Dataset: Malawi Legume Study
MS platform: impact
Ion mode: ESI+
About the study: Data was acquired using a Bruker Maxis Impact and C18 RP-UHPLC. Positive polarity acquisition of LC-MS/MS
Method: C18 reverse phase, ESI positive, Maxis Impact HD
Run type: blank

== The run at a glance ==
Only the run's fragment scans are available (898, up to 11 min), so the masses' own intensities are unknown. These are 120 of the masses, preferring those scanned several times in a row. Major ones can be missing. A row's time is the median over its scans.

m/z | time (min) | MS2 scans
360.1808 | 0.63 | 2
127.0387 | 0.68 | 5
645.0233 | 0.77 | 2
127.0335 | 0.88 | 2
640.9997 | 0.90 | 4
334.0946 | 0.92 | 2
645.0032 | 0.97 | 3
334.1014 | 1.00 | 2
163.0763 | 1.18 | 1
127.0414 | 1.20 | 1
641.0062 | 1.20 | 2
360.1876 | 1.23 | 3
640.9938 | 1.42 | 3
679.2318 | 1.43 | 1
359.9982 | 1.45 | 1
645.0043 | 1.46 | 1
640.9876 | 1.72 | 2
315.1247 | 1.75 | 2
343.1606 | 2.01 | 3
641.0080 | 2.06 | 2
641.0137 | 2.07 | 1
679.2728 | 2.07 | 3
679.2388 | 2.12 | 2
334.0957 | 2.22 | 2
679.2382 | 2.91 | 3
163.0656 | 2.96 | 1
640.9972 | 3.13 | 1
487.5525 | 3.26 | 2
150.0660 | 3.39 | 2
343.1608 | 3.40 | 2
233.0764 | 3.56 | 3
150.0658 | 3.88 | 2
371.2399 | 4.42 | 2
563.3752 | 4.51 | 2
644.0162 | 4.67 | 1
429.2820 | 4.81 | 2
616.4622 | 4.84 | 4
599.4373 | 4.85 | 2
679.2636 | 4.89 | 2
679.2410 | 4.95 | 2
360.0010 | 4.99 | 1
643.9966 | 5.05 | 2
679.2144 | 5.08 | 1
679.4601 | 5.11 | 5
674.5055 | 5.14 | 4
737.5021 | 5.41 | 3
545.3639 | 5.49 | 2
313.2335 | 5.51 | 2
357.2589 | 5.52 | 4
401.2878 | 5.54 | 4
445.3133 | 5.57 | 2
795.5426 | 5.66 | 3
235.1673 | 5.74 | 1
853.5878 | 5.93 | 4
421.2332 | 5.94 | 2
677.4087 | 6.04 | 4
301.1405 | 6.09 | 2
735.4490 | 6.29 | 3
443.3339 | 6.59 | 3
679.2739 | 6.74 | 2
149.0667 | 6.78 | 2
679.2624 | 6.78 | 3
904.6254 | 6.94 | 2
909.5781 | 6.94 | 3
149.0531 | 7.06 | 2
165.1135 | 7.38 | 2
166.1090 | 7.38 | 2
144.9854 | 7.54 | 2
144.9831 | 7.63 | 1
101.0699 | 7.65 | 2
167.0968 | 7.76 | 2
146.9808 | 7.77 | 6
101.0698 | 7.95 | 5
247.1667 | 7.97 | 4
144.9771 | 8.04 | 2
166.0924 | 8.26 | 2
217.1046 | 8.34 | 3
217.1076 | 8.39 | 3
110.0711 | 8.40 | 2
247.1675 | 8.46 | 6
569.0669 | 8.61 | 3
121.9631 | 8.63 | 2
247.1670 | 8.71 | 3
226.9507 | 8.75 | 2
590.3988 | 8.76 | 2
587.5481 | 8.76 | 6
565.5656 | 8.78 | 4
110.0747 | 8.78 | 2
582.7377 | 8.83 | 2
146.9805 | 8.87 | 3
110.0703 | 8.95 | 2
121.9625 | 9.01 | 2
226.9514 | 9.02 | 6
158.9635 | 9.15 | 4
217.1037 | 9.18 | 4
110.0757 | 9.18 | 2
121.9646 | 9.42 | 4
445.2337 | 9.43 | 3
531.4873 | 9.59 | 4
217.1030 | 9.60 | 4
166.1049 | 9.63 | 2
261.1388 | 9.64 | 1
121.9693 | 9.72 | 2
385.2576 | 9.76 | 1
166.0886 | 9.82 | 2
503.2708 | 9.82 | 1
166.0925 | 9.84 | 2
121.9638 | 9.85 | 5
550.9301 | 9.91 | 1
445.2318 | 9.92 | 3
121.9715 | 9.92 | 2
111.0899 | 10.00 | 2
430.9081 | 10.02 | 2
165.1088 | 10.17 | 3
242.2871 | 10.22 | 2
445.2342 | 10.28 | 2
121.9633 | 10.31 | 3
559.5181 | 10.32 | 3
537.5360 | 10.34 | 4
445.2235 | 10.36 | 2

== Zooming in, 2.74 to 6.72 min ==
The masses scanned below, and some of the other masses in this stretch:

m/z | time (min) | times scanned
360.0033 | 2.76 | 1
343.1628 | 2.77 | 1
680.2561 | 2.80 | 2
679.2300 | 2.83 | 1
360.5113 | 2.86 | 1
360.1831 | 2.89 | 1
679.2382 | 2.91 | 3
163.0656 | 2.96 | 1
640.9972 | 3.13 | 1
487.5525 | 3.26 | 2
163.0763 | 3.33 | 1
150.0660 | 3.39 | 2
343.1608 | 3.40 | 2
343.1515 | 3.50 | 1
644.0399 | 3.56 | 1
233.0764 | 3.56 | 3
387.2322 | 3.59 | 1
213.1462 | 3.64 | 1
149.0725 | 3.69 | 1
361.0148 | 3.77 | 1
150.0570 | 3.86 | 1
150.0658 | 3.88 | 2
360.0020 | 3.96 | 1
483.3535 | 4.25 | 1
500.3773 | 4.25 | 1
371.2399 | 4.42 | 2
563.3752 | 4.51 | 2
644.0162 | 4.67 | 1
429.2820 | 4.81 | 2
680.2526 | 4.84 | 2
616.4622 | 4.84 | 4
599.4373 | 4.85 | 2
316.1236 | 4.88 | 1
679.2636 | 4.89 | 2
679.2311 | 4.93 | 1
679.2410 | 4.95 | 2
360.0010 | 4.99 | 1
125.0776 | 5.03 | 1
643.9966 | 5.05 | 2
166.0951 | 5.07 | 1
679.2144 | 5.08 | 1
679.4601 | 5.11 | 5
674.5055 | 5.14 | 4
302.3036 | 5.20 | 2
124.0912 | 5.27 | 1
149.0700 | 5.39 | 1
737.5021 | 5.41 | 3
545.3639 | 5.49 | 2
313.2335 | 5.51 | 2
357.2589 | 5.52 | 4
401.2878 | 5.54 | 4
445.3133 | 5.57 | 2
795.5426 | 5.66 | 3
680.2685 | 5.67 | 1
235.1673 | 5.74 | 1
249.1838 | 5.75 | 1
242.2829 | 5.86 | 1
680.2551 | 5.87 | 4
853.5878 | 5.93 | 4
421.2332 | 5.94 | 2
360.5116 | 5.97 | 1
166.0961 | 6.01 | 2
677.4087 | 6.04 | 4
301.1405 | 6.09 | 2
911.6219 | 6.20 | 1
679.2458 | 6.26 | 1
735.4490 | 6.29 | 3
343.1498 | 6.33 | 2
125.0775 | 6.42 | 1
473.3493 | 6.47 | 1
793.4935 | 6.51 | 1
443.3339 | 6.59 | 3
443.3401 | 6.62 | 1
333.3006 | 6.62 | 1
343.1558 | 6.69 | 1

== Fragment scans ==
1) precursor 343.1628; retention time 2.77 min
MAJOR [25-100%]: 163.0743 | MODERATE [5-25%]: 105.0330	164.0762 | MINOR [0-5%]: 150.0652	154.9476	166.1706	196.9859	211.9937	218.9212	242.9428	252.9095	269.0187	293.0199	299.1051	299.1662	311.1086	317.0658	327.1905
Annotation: Tentative composition C17H24N2NaO4+. Another ion of the same compound would help confirm this.

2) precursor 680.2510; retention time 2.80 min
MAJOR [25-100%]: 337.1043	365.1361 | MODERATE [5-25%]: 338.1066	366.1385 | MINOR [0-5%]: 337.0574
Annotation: Ranked ion formulas (unconfirmed): C30H43NNaO15+ 0.08.

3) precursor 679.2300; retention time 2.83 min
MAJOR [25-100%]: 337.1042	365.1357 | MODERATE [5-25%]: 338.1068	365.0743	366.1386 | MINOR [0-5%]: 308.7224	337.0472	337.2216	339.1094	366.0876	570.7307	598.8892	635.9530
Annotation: Ranked ion formulas (unconfirmed): C26H39N4O17+ 0.15.

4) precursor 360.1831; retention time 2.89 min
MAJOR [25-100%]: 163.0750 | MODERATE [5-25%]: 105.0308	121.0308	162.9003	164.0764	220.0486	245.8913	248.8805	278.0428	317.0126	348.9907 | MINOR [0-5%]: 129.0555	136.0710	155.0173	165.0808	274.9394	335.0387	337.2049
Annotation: Tentative composition C20H26NO5+. This scan alone may not settle the call.

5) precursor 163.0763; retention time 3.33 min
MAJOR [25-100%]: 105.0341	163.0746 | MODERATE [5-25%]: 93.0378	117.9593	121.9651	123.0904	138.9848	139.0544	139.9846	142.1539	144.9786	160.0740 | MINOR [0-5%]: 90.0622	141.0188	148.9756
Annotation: Tentative composition C10H11O2+. This scan alone may not settle the call.

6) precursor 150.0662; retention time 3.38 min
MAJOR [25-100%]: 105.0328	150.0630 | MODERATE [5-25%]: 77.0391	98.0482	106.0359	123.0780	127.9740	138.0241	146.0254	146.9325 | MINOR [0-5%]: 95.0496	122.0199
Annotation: Tentative composition C7H8N3O+. This scan alone may not settle the call.

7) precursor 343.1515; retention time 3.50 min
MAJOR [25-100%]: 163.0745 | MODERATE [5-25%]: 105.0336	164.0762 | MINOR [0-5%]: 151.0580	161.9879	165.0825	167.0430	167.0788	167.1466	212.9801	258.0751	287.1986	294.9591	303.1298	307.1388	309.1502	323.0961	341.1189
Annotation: [M+H]+ of C20H22O5; best candidate, uncertain: Di(propylene glycol) dibenzoate, CC(COCC(C)OC(=O)c1ccccc1)OC(=O)c1ccccc1. This scan alone may not settle the call.
Candidates for C20H22O5 [M+H]+, with the chance of each: Di(propylene glycol) dibenzoate, CC(COCC(C)OC(=O)c1ccccc1)OC(=O)c1ccccc1 (0.65); 2-(2-benzoyloxypropoxy)propyl benzoate, CC(COC(=O)c1ccccc1)OCC(C)OC(=O)c1ccccc1 (0.05); other (0.30)

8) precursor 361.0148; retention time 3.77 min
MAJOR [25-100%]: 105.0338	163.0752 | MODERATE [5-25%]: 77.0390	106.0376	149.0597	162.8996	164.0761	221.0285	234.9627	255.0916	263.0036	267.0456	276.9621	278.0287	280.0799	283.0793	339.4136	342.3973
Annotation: Fragments with one fitting formula: 77.0390 C6H5+. Ranked ion formulas (unconfirmed): C12H13N2O7S2+ 0.18.

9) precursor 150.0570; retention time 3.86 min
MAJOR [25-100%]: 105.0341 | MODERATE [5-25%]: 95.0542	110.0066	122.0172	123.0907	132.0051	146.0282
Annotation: Tentative composition C8H8NO2+.

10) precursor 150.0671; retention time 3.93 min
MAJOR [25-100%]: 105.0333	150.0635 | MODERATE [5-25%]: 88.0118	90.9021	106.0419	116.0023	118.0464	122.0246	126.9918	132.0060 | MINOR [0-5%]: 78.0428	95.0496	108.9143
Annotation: Tentative composition C7H8N3O+. The call may need more than this one scan.

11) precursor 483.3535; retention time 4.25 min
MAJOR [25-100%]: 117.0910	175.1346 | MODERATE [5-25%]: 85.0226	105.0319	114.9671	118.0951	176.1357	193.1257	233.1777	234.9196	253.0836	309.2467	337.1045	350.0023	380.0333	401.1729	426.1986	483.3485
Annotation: Likely PPG (8), CC(O)COC(C)COC(C)COC(C)COC(C)COC(C)COC(C)COC(C)CO (C24H50O9, [M+H]+). Likely class: Organooxygen compounds.
Candidates for C24H50O9 [M+H]+, with the chance of each: PPG (8), CC(O)COC(C)COC(C)COC(C)COC(C)COC(C)COC(C)COC(C)CO (0.83); other (0.17)

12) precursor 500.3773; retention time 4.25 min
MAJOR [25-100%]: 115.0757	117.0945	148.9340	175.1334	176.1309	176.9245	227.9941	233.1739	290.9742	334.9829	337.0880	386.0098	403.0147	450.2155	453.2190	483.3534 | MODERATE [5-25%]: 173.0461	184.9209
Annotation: Comes out with scan 11, and the two masses fit one molecule, C24H50O9, as [M+H]+ there and [M+NH4]+ here. So this ion is probably C24H54NO9+.

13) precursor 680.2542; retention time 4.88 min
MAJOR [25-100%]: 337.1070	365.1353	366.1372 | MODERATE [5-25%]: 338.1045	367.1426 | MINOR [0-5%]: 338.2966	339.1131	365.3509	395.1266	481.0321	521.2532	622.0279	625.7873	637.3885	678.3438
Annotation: Ranked ion formulas (unconfirmed): C30H43NNaO15+ 0.09.

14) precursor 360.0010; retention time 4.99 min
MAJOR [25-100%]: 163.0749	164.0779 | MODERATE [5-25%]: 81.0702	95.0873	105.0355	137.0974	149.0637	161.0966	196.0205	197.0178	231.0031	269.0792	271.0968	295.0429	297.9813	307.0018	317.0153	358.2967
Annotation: Fragments with one fitting formula: 137.0974 C9H13O+, 81.0702 C6H9+. Ranked ion formulas (unconfirmed): C12H15BrN3O3S+ 0.10.

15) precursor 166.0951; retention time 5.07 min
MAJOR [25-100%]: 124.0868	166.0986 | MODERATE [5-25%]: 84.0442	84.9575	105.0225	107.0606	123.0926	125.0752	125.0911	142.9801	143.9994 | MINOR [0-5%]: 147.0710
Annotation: Fragments with one fitting formula: 84.0442 C4H6NO+.

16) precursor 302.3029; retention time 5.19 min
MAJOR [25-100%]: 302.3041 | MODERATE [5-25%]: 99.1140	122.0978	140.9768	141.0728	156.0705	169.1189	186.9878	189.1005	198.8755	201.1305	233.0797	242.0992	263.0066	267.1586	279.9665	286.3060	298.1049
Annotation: Tentative composition C18H40NO2+. This scan alone may not settle the call.

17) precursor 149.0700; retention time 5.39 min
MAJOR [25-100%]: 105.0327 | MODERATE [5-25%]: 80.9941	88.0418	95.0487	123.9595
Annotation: Ranked ion formulas (unconfirmed): C8H9N2O+ 0.33.

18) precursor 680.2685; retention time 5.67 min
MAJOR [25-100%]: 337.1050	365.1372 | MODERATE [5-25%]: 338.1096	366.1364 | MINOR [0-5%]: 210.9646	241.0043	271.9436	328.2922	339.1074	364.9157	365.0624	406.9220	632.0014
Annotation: Ranked ion formulas (unconfirmed): C29H47NO15P+ 0.17.

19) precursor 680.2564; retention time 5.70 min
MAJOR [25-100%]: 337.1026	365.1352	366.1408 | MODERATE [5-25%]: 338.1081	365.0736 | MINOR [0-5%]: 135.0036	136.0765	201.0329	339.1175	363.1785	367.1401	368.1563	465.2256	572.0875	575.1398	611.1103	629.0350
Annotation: Ranked ion formulas (unconfirmed): C32H42NO15+ 0.37.

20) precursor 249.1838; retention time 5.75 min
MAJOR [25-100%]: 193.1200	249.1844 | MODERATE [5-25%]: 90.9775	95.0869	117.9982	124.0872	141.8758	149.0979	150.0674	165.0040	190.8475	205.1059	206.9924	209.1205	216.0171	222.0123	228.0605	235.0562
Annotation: Neutral losses: C4H8 to 193.1200. Composition C16H25O2+; not identified further. This scan alone may not settle the call.

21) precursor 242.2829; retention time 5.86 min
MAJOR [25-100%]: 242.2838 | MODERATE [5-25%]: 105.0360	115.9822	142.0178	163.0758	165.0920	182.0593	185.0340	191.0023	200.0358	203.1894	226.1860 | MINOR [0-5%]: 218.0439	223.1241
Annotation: Tentative composition C16H36N+. This scan alone may not settle the call.

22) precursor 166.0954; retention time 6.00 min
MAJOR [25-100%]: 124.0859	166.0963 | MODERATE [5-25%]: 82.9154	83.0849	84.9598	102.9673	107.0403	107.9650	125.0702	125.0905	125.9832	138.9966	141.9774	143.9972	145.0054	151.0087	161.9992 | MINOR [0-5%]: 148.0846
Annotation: Neutral losses: C2H2O to 124.0859. Fragments with one fitting formula: 83.0849 C6H11+.

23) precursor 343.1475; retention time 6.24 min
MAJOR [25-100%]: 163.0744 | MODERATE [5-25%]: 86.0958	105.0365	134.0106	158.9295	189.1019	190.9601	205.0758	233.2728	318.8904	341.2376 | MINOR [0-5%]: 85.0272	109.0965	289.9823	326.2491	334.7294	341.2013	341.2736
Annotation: Fragments with one fitting formula: 86.0958 C5H12N+. Ranked ion formulas (unconfirmed): C19H23N2O2S+ 0.26.

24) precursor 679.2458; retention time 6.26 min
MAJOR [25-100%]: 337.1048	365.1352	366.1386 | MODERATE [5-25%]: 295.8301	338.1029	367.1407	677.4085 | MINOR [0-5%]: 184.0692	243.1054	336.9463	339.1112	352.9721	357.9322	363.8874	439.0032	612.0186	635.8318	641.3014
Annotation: Tentative composition C35H35N8O5S+. This scan alone may not settle the call.
Candidates for C35H34N8O5S [M+H]+, with the chance of each: [C-]#[N+]C(=Cc1cc2c(s1)-c1ccc(N(C)CCOC(=O)NCc3ccc(COc4nc(N)nc5nc[nH]c45)cc3)cc1C2(C)C)C(=O)OC (0.25); COC(=O)C(C#N)=Cc1cc2c(s1)-c1ccc(N(C)CCOC(=O)NCc3ccc(COc4nc(N)nc5nc[nH]c45)cc3)cc1C2(C)C (0.09); other (0.66)

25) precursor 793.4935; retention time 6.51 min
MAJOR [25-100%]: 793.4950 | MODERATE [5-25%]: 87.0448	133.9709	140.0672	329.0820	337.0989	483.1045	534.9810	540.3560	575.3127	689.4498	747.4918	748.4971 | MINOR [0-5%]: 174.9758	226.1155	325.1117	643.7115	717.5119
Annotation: Neutral losses: CH2O2 to 747.4918. Fragments with one fitting formula: 87.0448 C4H7O2+.

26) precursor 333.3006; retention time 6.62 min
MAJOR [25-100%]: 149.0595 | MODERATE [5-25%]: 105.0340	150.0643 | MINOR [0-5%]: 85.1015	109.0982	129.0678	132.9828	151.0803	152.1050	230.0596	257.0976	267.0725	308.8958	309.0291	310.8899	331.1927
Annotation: Tentative composition C19H41O4+. This scan alone may not settle the call.

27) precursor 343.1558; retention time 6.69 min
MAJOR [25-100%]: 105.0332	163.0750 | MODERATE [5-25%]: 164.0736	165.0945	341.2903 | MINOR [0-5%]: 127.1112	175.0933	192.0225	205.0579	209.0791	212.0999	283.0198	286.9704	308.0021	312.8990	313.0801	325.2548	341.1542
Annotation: [M+H]+ of C20H22O5; best candidate, uncertain: Di(propylene glycol) dibenzoate, CC(COCC(C)OC(=O)c1ccccc1)OC(=O)c1ccccc1. This scan alone may not settle the call.
Candidates for C20H22O5 [M+H]+, with the chance of each: Di(propylene glycol) dibenzoate, CC(COCC(C)OC(=O)c1ccccc1)OC(=O)c1ccccc1 (0.55); 2-(2-benzoyloxypropoxy)propyl benzoate, CC(COC(=O)c1ccccc1)OCC(C)OC(=O)c1ccccc1 (0.09); 3-(3-benzoyloxypropoxy)propyl benzoate, O=C(OCCCOCCCOC(=O)c1ccccc1)c1ccccc1 (0.08); 2-(1-benzoyloxypropan-2-yloxy)propyl benzoate, CC(COC(=O)c1ccccc1)OC(C)COC(=O)c1ccccc1 (0.07); other (0.21)

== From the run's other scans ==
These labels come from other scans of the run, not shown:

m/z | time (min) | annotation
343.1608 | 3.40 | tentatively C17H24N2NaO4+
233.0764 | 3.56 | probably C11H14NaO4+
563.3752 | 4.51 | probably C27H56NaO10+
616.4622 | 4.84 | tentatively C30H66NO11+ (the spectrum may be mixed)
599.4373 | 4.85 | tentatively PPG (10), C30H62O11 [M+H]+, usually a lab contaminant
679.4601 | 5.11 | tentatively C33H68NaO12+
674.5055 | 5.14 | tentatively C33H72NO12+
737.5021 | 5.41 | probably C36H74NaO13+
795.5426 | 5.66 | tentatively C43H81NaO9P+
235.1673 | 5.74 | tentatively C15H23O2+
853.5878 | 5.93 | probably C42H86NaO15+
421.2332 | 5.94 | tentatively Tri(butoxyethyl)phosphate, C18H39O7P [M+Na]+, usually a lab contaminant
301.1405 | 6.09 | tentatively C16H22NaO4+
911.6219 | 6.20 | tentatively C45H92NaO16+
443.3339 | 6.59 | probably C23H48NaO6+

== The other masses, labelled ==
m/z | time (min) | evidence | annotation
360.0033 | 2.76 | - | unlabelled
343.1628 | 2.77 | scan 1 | tentatively C17H24N2NaO4+
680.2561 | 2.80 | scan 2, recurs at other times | unlabelled (perhaps background, or a peak's tail)
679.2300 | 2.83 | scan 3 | unlabelled
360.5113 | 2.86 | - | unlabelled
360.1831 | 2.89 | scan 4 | tentatively C20H26NO5+
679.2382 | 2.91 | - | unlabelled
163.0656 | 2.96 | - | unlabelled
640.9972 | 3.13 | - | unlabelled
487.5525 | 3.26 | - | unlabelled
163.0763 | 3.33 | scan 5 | tentatively C10H11O2+
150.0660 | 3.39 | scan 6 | tentatively C7H8N3O+
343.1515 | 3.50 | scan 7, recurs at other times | tentatively Di(propylene glycol) dibenzoate, C20H22O5 [M+H]+, usually a lab contaminant (perhaps background, or a peak's tail)
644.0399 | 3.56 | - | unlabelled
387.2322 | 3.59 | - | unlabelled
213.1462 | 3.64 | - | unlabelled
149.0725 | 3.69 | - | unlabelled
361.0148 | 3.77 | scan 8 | unlabelled
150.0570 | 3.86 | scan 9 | tentatively C8H8NO2+
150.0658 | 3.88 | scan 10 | tentatively C7H8N3O+
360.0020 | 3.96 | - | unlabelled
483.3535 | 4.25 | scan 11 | likely PPG (8), C24H50O9 [M+H]+, usually a lab contaminant
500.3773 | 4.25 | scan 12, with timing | probably [M+NH4]+ of the molecule that gives 483.3535 (likely PPG (8)), usually a lab contaminant
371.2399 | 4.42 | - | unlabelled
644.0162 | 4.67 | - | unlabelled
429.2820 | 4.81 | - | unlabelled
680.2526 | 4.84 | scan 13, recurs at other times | unlabelled (perhaps background, or a peak's tail)
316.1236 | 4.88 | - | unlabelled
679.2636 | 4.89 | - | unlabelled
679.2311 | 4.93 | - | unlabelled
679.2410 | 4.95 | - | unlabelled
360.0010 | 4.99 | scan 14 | unlabelled
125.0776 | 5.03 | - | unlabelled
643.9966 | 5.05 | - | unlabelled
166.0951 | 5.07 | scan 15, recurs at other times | unlabelled (perhaps background, or a peak's tail)
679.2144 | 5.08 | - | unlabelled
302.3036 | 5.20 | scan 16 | tentatively C18H40NO2+
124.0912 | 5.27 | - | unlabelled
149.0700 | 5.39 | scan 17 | unlabelled
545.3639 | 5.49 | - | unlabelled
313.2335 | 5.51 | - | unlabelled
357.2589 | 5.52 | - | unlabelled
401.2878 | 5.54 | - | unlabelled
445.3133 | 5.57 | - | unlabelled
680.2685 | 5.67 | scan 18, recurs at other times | unlabelled (perhaps background, or a peak's tail)
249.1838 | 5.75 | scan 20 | probably C16H25O2+
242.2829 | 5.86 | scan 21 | tentatively C16H36N+
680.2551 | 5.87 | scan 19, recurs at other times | unlabelled (perhaps background, or a peak's tail)
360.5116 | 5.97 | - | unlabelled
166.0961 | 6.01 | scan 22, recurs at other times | unlabelled (perhaps background, or a peak's tail)
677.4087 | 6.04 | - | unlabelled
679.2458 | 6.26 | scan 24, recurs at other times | tentatively C35H35N8O5S+ (perhaps background, or a peak's tail)
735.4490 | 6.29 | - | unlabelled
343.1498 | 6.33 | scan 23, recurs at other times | unlabelled (perhaps background, or a peak's tail)
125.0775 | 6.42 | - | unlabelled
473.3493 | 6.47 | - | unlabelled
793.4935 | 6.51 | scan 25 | unlabelled
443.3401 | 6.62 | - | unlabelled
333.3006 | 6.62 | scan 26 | tentatively C19H41O4+
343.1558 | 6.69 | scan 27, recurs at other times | tentatively Di(propylene glycol) dibenzoate, C20H22O5 [M+H]+, usually a lab contaminant (perhaps background, or a peak's tail)

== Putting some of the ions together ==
- At 4.25 min, 2 masses probably come from one molecule, likely PPG (8) (C24H50O9), usually a lab contaminant: 483.3535 [M+H]+ and 500.3773 [M+NH4]+.